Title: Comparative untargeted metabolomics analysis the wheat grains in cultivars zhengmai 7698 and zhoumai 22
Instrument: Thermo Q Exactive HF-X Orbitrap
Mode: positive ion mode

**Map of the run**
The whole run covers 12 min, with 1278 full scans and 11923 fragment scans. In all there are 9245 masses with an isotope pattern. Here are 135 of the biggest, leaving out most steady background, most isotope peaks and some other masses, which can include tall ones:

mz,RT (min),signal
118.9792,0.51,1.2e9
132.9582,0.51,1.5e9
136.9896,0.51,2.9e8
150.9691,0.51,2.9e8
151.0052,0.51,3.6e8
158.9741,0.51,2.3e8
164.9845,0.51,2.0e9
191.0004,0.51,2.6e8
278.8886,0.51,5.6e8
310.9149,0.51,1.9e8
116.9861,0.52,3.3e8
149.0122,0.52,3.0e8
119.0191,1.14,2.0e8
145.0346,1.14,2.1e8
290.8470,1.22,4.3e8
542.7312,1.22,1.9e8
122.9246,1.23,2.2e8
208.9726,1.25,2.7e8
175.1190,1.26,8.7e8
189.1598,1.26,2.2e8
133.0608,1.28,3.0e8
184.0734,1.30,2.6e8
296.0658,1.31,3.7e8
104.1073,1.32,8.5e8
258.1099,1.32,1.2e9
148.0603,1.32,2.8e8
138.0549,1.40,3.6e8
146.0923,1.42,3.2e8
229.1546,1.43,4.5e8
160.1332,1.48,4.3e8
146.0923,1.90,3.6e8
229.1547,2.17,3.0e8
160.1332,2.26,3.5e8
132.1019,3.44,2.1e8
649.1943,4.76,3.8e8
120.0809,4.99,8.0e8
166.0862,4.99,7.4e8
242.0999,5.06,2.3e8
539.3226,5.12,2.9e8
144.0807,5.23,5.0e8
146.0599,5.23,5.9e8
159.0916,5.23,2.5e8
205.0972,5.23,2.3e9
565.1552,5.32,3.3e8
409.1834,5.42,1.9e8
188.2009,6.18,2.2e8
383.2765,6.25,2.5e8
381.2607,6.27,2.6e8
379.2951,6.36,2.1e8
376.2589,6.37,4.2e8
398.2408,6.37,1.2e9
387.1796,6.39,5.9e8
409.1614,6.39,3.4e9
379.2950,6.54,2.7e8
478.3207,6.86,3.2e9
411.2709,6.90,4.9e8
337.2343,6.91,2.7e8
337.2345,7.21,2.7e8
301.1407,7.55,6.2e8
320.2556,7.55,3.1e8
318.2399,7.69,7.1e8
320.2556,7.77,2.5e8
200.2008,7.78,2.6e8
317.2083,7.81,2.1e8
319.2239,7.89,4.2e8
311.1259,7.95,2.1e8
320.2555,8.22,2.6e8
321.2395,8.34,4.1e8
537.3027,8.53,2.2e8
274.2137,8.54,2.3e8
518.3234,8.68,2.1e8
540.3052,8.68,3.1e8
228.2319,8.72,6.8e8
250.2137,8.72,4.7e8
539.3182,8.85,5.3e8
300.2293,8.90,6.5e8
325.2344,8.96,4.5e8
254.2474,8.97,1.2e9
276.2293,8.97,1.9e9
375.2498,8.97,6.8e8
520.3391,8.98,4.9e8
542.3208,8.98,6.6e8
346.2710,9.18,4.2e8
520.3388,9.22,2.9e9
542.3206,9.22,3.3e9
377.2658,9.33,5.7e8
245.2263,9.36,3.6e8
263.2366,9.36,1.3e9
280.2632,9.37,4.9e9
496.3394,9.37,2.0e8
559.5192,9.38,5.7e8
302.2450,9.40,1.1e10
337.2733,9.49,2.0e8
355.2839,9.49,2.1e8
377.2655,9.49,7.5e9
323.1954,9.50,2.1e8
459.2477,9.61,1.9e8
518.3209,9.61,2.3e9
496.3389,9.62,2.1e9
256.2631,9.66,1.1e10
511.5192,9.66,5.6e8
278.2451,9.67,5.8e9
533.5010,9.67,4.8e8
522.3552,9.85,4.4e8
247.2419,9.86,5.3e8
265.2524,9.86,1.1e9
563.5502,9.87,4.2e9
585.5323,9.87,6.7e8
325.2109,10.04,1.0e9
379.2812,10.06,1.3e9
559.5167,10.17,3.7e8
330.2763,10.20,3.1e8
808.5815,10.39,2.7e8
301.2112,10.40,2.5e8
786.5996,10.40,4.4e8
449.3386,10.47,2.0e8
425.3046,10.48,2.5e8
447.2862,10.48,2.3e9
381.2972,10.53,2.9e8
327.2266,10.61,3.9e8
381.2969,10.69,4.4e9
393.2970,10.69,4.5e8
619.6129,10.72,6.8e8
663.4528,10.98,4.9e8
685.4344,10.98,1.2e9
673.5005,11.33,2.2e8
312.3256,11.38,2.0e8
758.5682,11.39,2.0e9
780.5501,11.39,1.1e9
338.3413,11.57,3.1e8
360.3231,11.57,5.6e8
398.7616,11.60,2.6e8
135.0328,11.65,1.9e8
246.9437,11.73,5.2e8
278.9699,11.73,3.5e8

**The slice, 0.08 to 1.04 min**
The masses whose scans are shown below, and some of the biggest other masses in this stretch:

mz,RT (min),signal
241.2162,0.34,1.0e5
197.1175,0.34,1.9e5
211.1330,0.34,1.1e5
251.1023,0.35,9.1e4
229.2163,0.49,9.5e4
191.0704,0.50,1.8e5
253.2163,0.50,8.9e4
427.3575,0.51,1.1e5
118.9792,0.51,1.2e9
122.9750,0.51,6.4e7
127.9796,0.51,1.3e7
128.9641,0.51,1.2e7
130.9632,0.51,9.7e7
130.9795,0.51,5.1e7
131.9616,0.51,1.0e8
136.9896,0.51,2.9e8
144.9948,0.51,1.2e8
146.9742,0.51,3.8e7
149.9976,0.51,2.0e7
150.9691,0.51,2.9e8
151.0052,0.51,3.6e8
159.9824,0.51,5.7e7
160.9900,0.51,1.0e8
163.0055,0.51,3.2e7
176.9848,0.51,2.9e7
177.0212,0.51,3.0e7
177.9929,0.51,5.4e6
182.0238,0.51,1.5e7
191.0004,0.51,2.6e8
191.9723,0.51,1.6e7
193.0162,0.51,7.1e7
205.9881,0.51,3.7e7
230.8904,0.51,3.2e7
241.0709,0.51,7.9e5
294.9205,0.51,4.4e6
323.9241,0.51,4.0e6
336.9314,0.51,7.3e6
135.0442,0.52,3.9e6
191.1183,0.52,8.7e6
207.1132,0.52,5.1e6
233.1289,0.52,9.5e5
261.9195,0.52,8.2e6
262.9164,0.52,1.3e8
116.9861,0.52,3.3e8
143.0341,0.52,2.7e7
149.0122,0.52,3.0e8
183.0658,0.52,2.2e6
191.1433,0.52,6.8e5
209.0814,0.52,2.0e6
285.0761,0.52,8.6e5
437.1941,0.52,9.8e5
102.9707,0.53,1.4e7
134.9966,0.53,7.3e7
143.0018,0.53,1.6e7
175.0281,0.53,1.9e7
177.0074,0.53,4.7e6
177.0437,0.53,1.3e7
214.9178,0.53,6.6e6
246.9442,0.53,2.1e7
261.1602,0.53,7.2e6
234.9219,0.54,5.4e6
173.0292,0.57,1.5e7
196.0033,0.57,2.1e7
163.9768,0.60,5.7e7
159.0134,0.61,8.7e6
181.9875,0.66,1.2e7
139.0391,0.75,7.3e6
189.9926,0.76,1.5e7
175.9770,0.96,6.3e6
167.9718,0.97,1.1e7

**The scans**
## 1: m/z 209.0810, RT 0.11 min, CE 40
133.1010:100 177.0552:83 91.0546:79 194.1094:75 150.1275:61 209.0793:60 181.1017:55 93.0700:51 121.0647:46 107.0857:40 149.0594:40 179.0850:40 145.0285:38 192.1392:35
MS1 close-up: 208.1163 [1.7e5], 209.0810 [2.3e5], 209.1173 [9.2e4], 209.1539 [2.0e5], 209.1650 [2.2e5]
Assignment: The ion is C11H13O4+. (p = 0.92).
Candidates for C11H12O4 [M+H]+, with the chance of each:
- 0.06 Sinapaldehyde, COc1cc(C=CC=O)cc(OC)c1O
- 0.05 Methyl ferulate, COC(=O)C=Cc1ccc(O)c(OC)c1
- 0.89 not listed
Peaks:
- 91.0546: C7H7+
- 93.0700: C7H9+
- 107.0857: C8H11+
- 121.0647: C8H9O+
- 145.0285: C9H5O2+
- 149.0594: C9H9O2+
- 177.0552: C10H9O3+
- 209.0793: C11H13O4+ (precursor)

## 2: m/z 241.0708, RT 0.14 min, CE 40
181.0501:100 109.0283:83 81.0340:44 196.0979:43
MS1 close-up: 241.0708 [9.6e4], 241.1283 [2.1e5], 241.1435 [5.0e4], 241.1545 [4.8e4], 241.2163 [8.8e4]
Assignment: The ion is C11H13O6+. (p = 0.98).
Peaks:
- 81.0340: C5H5O+
- 109.0283: C6H5O2+
- 181.0501: C9H9O4+

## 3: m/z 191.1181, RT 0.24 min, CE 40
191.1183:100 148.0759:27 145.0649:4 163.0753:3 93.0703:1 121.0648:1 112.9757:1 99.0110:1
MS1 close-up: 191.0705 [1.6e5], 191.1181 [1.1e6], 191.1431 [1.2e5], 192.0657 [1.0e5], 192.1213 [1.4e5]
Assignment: The ion is C11H15N2O+. (p = 1.00). Class: Lupin alkaloids. Possibly formed in the source.
Peaks:
- 93.0703: C7H9+
- 121.0648: C8H9O+
- 145.0649: C10H9O+
- 148.0759: C9H10NO+
- 191.1183: C11H15N2O+ (precursor)

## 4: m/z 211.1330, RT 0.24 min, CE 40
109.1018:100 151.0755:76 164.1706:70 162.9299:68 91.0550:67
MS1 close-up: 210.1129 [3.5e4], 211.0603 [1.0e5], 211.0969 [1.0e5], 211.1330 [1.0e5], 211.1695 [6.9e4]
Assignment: The ion is C12H19O3+. (p = 0.96).
Peaks:
- 91.0550: C7H7+
- 109.1018: C8H13+
- 151.0755: C9H11O2+

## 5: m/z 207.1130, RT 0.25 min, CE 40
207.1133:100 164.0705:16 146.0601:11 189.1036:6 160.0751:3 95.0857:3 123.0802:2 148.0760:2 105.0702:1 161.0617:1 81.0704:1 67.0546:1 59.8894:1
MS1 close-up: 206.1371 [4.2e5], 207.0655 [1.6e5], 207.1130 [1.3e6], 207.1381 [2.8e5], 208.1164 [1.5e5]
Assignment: Ion C11H15N2O2+, likely [M+H]+ of C11H14N2O2; structure open. (p = 0.99).
Peaks:
- 67.0546: C5H7+
- 81.0704: C6H9+
- 95.0857: C7H11+
- 105.0702: C8H9+
- 123.0802: C8H11O+
- 146.0601: C9H8NO+
- 148.0760: C9H10NO+
- 164.0705: C9H10NO2+
- 189.1036: C11H13N2O+
- 207.1133: C11H15N2O2+ (precursor)

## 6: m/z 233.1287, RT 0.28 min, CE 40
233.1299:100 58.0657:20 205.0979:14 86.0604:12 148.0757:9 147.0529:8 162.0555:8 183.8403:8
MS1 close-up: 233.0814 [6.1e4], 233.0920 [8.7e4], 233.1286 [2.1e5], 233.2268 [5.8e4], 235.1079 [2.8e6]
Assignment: The ion is C13H17N2O2+. (p = 0.99).
Peaks:
- 58.0657: C3H8N+
- 86.0604: C4H8NO+
- 148.0757: C9H10NO+
- 162.0555: C9H8NO2+
- 205.0979: C11H13N2O2+
- 233.1299: C13H17N2O2+ (precursor)

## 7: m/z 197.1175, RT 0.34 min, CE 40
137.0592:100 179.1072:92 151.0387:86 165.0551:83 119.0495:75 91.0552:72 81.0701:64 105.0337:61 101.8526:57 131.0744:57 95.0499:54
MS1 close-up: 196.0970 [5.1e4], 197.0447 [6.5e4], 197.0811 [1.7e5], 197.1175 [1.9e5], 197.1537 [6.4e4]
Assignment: The ion is C11H17O3+. (p = 0.92).
Candidates for C11H16O3 [M+H]+, with the chance of each:
- 0.20 Angupyrone C, Cc1ccc(CCCC(C)O)oc1=O
- 0.04 7R-hydroxymucidone, CC(C)Cc1ccc(C(C)O)oc1=O
- 0.76 not listed
Peaks:
- 81.0701: C6H9+
- 91.0552: C7H7+
- 95.0499: C6H7O+
- 105.0337: C7H5O+
- 119.0495: C8H7O+
- 137.0592: C8H9O2+
- 179.1072: C11H15O2+

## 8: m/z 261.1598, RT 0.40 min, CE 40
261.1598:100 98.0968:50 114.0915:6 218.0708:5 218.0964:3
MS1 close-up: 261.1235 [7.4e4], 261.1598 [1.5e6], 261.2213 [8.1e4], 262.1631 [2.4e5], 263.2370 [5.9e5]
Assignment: Ion C15H21N2O2+, likely [M+H]+ of C15H20N2O2; structure open. (p = 0.87).
Candidates for C15H20N2O2 [M+H]+, with the chance of each:
- 0.10 Baptifoline, O=c1cccc2n1CC1CC2CN2CCC(O)CC12
- 0.06 O=c1cccc2n1CC1CC2CN2CCCCC12O
- 0.84 not listed
Peaks:
- 98.0968: C6H12N+
- 114.0915: C6H12NO+
- 261.1598: C15H21N2O2+ (precursor)

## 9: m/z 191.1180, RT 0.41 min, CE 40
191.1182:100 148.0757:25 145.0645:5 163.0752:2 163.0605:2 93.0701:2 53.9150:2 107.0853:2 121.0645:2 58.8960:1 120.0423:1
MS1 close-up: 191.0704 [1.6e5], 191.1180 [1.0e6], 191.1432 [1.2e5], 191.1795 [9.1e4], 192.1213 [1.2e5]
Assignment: The ion is C11H15N2O+. Possibly formed in the source. (p = 1.00).
Peaks:
- 93.0701: C7H9+
- 107.0853: C8H11+
- 121.0645: C8H9O+
- 145.0645: C10H9O+
- 148.0757: C9H10NO+
- 191.1182: C11H15N2O+ (precursor)

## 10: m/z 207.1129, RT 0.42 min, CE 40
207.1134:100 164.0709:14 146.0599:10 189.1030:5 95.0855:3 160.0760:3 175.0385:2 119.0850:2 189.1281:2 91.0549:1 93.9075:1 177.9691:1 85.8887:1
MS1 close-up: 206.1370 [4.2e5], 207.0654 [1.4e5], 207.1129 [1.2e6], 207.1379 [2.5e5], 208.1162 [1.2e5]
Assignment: The ion is C11H15N2O2+. (p = 1.00).
Peaks:
- 91.0549: C7H7+
- 95.0855: C7H11+
- 119.0850: C9H11+
- 146.0599: C9H8NO+
- 160.0760: C10H10NO+
- 164.0709: C9H10NO2+
- 189.1030: C11H13N2O+
- 207.1134: C11H15N2O2+ (precursor)

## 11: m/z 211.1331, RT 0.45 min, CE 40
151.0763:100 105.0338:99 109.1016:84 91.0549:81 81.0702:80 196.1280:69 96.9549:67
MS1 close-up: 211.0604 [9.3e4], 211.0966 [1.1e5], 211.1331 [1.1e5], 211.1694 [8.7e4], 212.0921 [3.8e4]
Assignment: The ion is C12H19O3+. (p = 0.94).
Peaks:
- 81.0702: C6H9+
- 91.0549: C7H7+
- 105.0338: C7H5O+
- 109.1016: C8H13+
- 151.0763: C9H11O2+

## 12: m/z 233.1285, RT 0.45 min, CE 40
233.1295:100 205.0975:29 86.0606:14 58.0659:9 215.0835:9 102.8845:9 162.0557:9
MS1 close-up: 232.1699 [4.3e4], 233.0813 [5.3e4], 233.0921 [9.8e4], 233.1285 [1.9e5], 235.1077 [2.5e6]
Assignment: The ion is C13H17N2O2+. (p = 0.98).
Peaks:
- 58.0659: C3H8N+
- 86.0606: C4H8NO+
- 162.0557: C9H8NO2+
- 205.0975: C11H13N2O2+
- 233.1295: C13H17N2O2+ (precursor)

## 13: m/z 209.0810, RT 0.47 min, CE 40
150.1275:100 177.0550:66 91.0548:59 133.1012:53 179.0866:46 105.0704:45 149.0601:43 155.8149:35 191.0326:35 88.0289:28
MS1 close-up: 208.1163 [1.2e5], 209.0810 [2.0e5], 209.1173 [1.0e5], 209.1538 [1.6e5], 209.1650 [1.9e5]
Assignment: The ion is C11H13O4+. (p = 0.92) The spectrum may be mixed.
Candidates for C11H12O4 [M+H]+, with the chance of each:
- 0.06 Sinapaldehyde, COc1cc(C=CC=O)cc(OC)c1O
- 0.05 Methyl ferulate, COC(=O)C=Cc1ccc(O)c(OC)c1
- 0.89 not listed
Peaks:
- 91.0548: C7H7+
- 105.0704: C8H9+
- 149.0601: C9H9O2+
- 177.0550: C10H9O3+

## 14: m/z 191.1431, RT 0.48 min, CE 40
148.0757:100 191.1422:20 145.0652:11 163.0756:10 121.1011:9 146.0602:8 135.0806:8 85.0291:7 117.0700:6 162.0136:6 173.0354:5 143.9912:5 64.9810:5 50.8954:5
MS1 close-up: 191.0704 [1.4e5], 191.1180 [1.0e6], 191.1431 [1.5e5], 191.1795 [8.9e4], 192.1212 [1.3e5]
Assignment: Ion formula probably C13H19O+. This ion alone may not settle the call. The spectrum may be mixed.

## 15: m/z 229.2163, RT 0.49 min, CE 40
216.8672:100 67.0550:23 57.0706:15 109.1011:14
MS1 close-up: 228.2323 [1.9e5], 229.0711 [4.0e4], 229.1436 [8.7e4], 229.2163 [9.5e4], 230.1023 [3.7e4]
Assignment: The ion is C14H29O2+. Some main peaks are unassigned, so the spectrum may be mixed. The spectrum may be mixed.

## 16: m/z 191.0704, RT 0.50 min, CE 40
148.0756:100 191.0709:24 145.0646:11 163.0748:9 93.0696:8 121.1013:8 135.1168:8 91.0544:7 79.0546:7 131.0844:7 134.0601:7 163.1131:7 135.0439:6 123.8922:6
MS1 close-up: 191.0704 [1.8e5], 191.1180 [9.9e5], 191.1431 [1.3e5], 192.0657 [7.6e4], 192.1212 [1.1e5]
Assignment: Ion formula probably C11H11O3+. This ion alone may not settle the call. The spectrum may be mixed.

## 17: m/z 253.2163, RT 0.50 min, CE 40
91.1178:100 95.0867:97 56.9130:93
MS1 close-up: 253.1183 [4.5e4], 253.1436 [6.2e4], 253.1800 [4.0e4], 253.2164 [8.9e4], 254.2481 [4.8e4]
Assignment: Ion formula probably C16H29O2+. The spectrum may be mixed.

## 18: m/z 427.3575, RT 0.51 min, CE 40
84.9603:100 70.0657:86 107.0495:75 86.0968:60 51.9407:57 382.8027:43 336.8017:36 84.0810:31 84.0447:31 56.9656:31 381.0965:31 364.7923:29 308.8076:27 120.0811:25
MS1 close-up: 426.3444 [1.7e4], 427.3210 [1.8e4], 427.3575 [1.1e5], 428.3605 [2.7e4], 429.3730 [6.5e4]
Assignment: Fragments with one fitting formula: 120.0811 C8H10N+, 107.0495 C7H7O+, 86.0968 C5H12N+, 84.0810 C5H10N+, 84.0447 C4H6NO+, 70.0657 C4H8N+. Commonly read as 120.0811 (phenylalanine immonium), 84.0810 (lysine or pipecolate immonium), 84.0447 (glutamate or glutamine fragment), though other structures fit.

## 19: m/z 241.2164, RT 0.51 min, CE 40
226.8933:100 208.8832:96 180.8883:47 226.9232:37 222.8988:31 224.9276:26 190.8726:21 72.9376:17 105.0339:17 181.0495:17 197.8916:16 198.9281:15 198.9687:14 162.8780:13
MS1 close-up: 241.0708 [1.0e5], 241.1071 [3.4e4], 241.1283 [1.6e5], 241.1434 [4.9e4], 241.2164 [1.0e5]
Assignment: Ion formula probably C15H29O2+. Some main peaks are unassigned, so the spectrum may be mixed. The spectrum may be mixed.

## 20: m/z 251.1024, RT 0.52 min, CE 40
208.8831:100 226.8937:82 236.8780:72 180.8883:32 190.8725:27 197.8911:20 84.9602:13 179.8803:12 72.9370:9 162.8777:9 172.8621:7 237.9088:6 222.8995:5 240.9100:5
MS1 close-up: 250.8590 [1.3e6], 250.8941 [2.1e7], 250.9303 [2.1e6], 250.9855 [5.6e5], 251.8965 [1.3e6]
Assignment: Ion formula probably C12H15N2O4+. This ion alone may not settle the call. Some main peaks are unassigned, so the spectrum may be mixed.

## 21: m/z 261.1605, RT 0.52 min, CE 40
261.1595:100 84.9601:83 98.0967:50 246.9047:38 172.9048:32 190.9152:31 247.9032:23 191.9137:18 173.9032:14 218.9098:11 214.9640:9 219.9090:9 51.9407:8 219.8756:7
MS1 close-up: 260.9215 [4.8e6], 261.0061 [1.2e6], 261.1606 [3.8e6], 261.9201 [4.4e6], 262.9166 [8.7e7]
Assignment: Reads as inorganic or metal-containing ion. (p = 0.80) The spectrum may be mixed.

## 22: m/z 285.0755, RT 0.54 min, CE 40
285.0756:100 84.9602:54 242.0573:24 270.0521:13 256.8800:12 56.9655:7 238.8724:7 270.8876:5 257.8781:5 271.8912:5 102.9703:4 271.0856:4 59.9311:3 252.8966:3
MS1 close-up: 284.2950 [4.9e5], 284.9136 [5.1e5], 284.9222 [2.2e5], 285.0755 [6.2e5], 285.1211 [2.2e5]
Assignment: The ion is C16H13O5+. This scan alone may not settle the call. The spectrum may be mixed.

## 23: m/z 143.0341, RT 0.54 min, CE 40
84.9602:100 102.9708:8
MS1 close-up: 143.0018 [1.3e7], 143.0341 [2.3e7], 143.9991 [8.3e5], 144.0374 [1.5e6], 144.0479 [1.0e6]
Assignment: Ion formula probably C6H7O4+. This ion alone may not settle the call. Some main peaks are unassigned, so the spectrum may be mixed.

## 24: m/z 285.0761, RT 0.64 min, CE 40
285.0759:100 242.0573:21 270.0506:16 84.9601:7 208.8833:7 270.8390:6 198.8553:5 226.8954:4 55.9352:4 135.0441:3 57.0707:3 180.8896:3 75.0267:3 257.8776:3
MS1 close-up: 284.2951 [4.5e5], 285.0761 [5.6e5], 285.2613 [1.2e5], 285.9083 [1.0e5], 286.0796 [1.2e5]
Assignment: [M+H]+ of C16H12O5; a weak lead is Acacetin, COc1ccc(-c2cc(=O)c3c(O)cc(O)cc3o2)cc1 or something close to it.

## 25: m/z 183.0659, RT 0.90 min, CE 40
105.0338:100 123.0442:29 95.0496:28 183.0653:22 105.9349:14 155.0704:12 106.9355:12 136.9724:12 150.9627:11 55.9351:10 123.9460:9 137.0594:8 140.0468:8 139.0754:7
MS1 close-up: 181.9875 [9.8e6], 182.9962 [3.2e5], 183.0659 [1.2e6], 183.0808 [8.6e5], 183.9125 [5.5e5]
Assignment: The ion is C9H11O4+. (p = 0.92).
Peaks:
- 95.0496: C6H7O+
- 105.0338: C7H5O+
- 123.0442: C7H7O2+
- 137.0594: C8H9O2+
- 139.0754: C8H11O2+
- 155.0704: C8H11O3+
- 183.0653: C9H11O4+ (precursor)

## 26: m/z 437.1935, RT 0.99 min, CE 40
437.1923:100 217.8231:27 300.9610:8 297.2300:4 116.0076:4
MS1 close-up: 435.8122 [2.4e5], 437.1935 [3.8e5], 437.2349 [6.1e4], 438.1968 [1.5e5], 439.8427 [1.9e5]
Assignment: Ion formula probably C24H30NaO6+. This ion alone may not settle the call.

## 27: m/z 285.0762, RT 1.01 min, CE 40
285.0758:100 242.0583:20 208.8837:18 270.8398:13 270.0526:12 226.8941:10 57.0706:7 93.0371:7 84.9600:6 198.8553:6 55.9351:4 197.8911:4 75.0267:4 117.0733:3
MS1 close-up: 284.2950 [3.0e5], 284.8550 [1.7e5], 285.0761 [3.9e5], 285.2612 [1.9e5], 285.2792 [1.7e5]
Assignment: [M+H]+ of C16H12O5; a weak lead is Genkwanin, COc1cc(O)c2c(=O)cc(-c3ccc(O)cc3)oc2c1 or something close to it. The spectrum may be mixed.

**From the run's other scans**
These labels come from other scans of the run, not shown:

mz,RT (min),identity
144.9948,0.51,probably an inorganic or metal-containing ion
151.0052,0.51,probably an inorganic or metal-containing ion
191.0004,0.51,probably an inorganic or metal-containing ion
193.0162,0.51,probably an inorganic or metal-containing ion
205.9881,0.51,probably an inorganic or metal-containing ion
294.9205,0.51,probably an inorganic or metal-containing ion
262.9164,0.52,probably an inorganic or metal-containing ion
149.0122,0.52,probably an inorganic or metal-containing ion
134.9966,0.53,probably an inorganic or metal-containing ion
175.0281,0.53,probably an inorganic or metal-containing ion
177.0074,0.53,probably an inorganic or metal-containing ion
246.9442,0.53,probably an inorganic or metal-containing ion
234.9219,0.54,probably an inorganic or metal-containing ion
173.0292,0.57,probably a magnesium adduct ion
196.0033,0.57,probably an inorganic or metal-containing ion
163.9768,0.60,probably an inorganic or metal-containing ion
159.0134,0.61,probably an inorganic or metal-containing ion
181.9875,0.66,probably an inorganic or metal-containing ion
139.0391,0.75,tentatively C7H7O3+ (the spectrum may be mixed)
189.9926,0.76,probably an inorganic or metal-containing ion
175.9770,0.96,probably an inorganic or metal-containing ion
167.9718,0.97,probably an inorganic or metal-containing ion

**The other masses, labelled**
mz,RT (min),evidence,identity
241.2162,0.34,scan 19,tentatively C15H29O2+ (the spectrum may be mixed)
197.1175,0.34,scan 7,C11H17O3+
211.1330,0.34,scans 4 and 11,C12H19O3+
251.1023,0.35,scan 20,tentatively C12H15N2O4+ (the spectrum may be mixed)
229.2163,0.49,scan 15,probably C14H29O2+ (the spectrum may be mixed)
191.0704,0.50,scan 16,tentatively C11H11O3+ (the spectrum may be mixed)
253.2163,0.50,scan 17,tentatively C16H29O2+ (the spectrum may be mixed)
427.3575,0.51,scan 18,unknown
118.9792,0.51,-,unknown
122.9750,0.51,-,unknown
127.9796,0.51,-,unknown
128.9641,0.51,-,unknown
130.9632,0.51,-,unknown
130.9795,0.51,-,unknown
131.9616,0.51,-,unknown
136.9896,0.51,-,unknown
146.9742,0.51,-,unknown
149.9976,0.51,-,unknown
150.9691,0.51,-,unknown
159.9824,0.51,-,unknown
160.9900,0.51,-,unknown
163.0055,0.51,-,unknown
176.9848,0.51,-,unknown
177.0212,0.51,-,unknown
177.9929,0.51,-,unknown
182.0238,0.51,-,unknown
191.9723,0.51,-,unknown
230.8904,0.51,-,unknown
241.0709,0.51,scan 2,C11H13O6+
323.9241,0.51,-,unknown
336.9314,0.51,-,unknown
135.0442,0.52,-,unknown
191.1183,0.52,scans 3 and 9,C11H15N2O+
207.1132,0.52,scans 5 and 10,probably C11H14N2O2 [M+H]+
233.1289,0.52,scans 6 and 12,C13H17N2O2+
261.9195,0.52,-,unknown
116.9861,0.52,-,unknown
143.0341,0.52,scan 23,tentatively C6H7O4+ (the spectrum may be mixed)
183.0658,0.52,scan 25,C9H11O4+
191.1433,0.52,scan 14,tentatively C13H19O+ (the spectrum may be mixed)
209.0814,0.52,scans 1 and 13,C11H13O4+
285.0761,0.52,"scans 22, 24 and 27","tentatively Acacetin or an isomer, C16H12O5 [M+H]+"
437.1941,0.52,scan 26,tentatively C24H30NaO6+
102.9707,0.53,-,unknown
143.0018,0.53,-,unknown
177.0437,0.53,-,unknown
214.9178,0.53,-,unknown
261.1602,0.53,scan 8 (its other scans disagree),probably C15H20N2O2 [M+H]+